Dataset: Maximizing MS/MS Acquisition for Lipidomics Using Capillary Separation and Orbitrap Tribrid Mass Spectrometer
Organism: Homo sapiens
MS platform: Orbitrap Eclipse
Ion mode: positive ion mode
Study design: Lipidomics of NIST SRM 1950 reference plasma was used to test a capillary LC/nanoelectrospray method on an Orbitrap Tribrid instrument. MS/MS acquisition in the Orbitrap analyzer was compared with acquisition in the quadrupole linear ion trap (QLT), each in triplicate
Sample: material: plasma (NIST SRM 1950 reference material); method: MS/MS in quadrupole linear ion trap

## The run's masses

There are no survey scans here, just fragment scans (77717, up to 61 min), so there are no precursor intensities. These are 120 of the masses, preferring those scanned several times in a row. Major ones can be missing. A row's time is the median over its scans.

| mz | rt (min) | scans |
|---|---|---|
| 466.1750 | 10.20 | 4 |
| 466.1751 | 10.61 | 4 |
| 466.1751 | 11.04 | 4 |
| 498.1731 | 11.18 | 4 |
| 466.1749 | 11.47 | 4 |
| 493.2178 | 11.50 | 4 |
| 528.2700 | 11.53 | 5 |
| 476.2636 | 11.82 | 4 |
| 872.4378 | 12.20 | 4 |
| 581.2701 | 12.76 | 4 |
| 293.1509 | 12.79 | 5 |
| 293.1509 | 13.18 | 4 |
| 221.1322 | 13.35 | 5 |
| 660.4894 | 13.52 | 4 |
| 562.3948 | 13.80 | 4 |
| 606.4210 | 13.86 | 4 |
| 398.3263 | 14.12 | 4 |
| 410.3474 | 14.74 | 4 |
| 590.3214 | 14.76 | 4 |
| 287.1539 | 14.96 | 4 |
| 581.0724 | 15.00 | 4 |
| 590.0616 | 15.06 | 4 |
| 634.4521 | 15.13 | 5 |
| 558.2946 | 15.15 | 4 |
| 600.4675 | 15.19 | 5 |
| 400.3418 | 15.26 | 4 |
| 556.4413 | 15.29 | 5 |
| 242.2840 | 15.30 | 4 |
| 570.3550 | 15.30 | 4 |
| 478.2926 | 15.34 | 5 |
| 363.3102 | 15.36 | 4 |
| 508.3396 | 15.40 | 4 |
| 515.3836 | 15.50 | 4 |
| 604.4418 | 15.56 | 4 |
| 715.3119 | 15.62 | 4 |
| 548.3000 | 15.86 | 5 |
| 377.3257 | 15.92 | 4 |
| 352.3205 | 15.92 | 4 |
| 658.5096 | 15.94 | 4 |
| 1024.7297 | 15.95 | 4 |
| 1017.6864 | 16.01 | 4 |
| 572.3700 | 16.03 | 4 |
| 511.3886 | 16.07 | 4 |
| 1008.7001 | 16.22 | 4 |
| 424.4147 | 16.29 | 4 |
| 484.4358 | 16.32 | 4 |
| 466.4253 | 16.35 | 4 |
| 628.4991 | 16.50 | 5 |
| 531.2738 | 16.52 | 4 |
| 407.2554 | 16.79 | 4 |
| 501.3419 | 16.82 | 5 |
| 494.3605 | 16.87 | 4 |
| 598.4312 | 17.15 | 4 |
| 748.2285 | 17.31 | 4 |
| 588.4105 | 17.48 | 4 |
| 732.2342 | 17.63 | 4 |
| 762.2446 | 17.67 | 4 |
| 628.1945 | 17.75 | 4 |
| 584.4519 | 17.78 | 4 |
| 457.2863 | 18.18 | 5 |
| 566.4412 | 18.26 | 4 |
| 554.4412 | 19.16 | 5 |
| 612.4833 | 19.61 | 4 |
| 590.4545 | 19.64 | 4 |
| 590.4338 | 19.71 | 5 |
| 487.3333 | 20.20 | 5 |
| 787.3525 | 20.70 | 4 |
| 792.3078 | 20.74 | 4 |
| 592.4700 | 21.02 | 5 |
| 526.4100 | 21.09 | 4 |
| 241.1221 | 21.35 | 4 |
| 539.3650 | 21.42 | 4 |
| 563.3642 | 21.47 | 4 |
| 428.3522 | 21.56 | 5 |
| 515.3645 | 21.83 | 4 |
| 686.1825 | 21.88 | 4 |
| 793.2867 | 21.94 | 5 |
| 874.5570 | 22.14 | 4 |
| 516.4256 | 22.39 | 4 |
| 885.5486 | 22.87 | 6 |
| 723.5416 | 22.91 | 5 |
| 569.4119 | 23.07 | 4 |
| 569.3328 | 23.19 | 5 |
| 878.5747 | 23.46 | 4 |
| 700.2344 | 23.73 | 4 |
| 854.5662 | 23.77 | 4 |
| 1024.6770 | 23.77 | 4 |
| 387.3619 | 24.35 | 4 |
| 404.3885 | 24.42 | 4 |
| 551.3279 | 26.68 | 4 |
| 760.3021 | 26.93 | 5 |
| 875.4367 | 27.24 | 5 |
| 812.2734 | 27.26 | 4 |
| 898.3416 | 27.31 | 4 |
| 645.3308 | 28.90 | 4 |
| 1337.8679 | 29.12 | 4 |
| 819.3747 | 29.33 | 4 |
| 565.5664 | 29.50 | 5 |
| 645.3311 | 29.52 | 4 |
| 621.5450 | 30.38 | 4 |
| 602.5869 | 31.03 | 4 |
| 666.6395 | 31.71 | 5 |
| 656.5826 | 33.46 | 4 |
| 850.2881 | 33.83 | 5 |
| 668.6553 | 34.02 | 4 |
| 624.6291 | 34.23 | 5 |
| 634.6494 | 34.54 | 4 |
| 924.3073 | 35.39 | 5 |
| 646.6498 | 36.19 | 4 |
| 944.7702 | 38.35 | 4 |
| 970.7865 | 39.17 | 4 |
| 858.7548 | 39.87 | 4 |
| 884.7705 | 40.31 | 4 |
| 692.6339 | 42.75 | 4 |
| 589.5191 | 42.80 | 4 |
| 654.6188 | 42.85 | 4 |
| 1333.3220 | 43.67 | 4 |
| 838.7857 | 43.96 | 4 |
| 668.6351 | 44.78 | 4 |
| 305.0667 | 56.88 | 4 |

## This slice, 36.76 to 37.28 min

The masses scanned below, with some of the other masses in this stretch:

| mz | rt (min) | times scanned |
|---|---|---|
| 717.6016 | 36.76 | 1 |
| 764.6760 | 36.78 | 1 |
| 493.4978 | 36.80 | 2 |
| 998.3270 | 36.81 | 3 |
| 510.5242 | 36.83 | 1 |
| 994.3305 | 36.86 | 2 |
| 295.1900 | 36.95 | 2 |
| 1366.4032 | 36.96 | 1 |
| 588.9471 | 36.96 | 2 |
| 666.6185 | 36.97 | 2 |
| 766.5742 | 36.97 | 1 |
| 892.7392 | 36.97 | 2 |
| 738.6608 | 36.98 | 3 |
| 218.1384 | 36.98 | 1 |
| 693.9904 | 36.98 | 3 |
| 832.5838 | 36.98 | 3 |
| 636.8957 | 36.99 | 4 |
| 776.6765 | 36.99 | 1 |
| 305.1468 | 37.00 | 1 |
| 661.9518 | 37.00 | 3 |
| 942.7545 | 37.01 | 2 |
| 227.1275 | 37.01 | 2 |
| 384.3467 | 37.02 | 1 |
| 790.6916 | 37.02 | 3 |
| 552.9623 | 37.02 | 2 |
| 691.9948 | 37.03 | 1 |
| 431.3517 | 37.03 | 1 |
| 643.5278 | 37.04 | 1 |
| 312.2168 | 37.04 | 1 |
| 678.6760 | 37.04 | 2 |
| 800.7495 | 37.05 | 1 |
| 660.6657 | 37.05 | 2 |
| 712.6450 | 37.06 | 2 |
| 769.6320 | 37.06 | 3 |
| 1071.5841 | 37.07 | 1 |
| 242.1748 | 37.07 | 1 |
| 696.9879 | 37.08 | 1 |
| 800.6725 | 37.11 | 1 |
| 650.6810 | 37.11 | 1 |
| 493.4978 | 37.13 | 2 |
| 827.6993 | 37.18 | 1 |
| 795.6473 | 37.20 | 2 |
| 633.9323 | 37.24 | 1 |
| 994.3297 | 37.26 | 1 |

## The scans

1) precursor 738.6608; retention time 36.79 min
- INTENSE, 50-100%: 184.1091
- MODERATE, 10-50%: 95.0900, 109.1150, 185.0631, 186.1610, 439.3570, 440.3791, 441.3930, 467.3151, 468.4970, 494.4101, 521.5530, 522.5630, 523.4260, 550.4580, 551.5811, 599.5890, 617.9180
Best ion formula, uncertain: C45H88NO6+.

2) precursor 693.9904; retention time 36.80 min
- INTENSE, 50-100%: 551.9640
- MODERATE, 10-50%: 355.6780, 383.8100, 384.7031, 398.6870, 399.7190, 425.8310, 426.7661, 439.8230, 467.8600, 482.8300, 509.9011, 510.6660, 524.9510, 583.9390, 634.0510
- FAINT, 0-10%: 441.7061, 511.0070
Likely inorganic or metal-containing ion.

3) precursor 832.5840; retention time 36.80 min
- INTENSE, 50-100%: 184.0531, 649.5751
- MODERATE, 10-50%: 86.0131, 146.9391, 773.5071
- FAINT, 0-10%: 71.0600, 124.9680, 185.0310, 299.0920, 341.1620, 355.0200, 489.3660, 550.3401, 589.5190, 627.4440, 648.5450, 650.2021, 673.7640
Best ion formula, uncertain: C46H84NNaO8P+. This scan alone may not settle the call.
Annotated peaks:
- 773.5071 = C43H75NaO8P+
- 649.5751 = C41H77O5+
- 489.3660 = C25H55NaO5P+

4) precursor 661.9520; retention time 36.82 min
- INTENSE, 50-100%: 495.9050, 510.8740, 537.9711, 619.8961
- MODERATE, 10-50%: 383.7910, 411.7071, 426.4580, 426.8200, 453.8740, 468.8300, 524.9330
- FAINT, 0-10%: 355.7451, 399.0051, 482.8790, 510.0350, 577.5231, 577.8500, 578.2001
Likely inorganic or metal-containing ion.

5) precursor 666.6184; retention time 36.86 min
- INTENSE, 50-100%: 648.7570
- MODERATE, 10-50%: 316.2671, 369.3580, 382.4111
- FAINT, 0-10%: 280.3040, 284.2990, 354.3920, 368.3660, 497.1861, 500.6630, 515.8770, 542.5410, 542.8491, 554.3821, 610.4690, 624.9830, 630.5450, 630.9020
Best ion formula, uncertain: C45H80NO2+. Some main peaks are unassigned, so the spectrum may be mixed.

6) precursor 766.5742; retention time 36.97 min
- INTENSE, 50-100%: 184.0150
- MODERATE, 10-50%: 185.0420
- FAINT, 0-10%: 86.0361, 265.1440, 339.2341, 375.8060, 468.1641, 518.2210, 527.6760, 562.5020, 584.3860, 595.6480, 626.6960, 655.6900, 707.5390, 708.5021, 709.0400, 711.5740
Likely the lipid PC 36:3 (C44H82NO8P, [M+H-H2O]+).
Annotated peaks:
- 184.0150 = C7H7NO3P+

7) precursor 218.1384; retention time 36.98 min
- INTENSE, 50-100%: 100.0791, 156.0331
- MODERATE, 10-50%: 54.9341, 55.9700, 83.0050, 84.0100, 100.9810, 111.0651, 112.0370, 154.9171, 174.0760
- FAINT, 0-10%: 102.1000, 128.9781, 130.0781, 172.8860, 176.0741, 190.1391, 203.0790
Best ion formula, uncertain: C10H20NO4+. Some main peaks are unassigned, so the spectrum may be mixed.

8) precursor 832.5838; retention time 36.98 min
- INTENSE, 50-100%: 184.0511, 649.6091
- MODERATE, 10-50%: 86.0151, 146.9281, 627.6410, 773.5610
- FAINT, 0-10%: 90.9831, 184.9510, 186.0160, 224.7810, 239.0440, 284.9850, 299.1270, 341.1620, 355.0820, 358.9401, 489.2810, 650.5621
Best ion formula, uncertain: C46H84NNaO8P+. This scan alone may not settle the call.

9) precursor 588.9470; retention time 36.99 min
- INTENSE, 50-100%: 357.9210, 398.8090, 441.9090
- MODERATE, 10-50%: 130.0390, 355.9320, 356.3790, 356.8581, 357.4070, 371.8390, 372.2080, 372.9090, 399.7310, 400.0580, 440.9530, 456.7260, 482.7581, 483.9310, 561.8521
Likely inorganic or metal-containing ion.

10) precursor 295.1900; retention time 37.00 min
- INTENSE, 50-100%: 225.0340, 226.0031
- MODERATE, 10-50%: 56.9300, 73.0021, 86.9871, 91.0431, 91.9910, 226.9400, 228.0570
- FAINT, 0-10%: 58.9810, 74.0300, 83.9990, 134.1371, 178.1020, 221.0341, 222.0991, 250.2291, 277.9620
Likely siloxane background ion. This scan alone may not settle the call.

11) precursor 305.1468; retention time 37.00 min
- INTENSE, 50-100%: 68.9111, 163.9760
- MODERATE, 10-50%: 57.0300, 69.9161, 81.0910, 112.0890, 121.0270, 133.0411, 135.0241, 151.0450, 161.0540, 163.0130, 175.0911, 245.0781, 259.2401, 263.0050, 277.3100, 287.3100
Best ion formula, uncertain: C14H22N2NaO4+. Another ion of the same compound would help confirm this.

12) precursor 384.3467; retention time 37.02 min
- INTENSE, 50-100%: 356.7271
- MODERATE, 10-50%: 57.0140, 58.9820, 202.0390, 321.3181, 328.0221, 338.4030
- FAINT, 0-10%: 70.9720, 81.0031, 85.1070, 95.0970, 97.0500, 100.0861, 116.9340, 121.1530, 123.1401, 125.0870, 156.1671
No confident formula. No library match.

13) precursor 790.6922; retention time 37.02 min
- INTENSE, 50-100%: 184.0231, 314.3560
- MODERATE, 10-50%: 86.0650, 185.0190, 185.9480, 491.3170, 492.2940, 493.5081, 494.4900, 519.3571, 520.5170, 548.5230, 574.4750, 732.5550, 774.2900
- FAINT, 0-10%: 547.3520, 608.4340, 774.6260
Best ion formula, uncertain: C49H92NO6+. Some main peaks are unassigned, so the spectrum may be mixed.

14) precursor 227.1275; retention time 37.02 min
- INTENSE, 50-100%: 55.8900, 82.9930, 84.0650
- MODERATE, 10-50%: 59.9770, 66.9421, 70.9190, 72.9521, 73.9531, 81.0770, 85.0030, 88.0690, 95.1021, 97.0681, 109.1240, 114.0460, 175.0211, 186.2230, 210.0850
The ion is C12H19O4+. This scan alone may not settle the call. Some main peaks are unassigned, so the spectrum may be mixed.

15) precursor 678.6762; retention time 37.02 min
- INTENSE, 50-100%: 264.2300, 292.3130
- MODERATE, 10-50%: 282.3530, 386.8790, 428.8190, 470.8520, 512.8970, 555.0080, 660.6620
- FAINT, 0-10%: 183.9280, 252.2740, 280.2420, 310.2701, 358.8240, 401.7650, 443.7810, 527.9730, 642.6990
Best ion formula, uncertain: C44H88NO3+.

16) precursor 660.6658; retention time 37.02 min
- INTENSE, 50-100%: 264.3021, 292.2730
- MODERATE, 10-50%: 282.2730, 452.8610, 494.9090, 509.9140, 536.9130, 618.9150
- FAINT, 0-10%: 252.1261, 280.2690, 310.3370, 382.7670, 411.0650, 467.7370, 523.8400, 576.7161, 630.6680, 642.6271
Best ion formula, uncertain: C44H86NO2+. Some main peaks are unassigned, so the spectrum may be mixed.

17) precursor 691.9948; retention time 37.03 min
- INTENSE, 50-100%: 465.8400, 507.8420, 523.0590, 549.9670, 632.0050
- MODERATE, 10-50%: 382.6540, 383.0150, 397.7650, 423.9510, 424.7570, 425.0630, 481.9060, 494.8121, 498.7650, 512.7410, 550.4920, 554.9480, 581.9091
Likely inorganic or metal-containing ion.

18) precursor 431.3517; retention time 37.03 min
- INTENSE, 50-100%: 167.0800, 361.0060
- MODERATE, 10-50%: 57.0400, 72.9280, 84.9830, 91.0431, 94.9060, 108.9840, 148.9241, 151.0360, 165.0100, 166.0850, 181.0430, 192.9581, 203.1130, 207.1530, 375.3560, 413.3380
Best ion formula, uncertain: C28H47O3+. Some main peaks are unassigned, so the spectrum may be mixed.

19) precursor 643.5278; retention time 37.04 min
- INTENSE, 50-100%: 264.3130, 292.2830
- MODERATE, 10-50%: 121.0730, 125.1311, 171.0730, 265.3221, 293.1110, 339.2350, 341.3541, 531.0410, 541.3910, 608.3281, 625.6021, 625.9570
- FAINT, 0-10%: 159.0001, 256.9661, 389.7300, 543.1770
Best ion formula, uncertain: C39H72NaO5+. Another ion of the same compound would help confirm this.

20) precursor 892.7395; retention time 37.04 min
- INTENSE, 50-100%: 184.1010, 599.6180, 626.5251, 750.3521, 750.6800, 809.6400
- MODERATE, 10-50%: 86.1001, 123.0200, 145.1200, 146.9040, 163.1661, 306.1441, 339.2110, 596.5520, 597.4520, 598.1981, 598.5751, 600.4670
Best ion formula, uncertain: C57H98NO6+. Some main peaks are unassigned, so the spectrum may be mixed.

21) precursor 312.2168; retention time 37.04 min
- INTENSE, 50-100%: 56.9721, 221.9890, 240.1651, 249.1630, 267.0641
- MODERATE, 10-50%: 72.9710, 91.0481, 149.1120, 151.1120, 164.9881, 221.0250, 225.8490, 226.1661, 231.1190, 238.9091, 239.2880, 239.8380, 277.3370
Best ion formula, uncertain: C17H30NO4+. Some main peaks are unassigned, so the spectrum may be mixed.

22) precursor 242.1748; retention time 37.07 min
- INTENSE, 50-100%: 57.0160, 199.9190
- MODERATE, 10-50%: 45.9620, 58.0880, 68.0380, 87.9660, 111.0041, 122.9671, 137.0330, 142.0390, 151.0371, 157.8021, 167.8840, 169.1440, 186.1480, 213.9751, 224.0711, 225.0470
No confident formula. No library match.

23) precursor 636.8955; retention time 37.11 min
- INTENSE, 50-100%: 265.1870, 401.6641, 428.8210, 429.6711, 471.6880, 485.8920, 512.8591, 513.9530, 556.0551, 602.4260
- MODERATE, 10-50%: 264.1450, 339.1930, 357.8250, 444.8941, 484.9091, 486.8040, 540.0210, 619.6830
Likely inorganic or metal-containing ion.

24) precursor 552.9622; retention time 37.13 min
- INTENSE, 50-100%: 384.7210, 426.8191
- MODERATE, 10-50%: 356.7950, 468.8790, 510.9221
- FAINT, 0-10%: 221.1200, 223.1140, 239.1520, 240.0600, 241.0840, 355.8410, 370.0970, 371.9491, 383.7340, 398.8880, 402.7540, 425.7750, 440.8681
Likely inorganic or metal-containing ion.

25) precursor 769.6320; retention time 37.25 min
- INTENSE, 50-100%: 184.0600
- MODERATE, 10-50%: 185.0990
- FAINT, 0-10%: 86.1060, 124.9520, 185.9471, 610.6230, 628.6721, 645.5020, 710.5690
Best ion formula, uncertain: C47H86NaO6+. Another ion of the same compound would help confirm this. Some main peaks are unassigned, so the spectrum may be mixed.

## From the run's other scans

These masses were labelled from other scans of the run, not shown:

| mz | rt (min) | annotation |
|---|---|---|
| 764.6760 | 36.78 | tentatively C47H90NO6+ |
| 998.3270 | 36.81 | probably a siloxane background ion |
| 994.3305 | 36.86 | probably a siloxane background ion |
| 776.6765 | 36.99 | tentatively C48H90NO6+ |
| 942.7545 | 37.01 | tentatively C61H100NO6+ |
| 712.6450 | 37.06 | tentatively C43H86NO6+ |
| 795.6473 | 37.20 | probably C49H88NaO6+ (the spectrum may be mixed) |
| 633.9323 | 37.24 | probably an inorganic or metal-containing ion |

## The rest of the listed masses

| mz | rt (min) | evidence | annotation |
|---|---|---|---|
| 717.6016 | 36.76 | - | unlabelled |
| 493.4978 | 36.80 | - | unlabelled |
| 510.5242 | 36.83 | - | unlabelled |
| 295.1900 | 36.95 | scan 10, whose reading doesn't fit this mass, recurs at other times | unlabelled (perhaps background, or a peak's tail) |
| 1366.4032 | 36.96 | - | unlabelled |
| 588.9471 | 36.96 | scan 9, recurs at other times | probably an inorganic or metal-containing ion (perhaps background, or a peak's tail) |
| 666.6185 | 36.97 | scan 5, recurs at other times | tentatively C45H80NO2+ (the spectrum may be mixed) (perhaps background, or a peak's tail) |
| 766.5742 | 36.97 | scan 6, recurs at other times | likely PC 36:3, C44H82NO8P [M+H-H2O]+ (perhaps background, or a peak's tail) |
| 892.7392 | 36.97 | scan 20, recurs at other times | tentatively C57H98NO6+ (the spectrum may be mixed) (perhaps background, or a peak's tail) |
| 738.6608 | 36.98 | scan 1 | tentatively C45H88NO6+ |
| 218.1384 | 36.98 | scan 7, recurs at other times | tentatively C10H20NO4+ (the spectrum may be mixed) (perhaps background, or a peak's tail) |
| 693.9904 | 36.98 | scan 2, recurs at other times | probably an inorganic or metal-containing ion (perhaps background, or a peak's tail) |
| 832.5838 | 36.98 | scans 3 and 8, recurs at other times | tentatively C46H84NNaO8P+ (perhaps background, or a peak's tail) |
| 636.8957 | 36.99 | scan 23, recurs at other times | probably an inorganic or metal-containing ion (perhaps background, or a peak's tail) |
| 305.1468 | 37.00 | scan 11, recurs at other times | tentatively C14H22N2NaO4+ (perhaps background, or a peak's tail) |
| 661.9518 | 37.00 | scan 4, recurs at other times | probably an inorganic or metal-containing ion (perhaps background, or a peak's tail) |
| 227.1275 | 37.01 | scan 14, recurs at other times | probably C12H19O4+ (the spectrum may be mixed) (perhaps background, or a peak's tail) |
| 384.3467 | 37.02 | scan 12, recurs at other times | unlabelled (perhaps background, or a peak's tail) |
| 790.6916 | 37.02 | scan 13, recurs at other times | tentatively C49H92NO6+ (the spectrum may be mixed) (perhaps background, or a peak's tail) |
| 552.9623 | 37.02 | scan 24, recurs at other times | probably an inorganic or metal-containing ion (perhaps background, or a peak's tail) |
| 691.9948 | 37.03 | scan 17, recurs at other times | probably an inorganic or metal-containing ion (perhaps background, or a peak's tail) |
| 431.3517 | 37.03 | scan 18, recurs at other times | tentatively C28H47O3+ (the spectrum may be mixed) (perhaps background, or a peak's tail) |
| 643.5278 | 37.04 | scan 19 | tentatively C39H72NaO5+ |
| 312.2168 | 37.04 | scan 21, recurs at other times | tentatively C17H30NO4+ (the spectrum may be mixed) (perhaps background, or a peak's tail) |
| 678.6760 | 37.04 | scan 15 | tentatively C44H88NO3+ |
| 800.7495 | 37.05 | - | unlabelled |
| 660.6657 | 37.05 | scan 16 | tentatively C44H86NO2+ (the spectrum may be mixed) |
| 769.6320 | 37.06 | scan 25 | tentatively C47H86NaO6+ (the spectrum may be mixed) |
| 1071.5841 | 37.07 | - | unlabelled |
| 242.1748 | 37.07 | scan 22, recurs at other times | unlabelled (perhaps background, or a peak's tail) |
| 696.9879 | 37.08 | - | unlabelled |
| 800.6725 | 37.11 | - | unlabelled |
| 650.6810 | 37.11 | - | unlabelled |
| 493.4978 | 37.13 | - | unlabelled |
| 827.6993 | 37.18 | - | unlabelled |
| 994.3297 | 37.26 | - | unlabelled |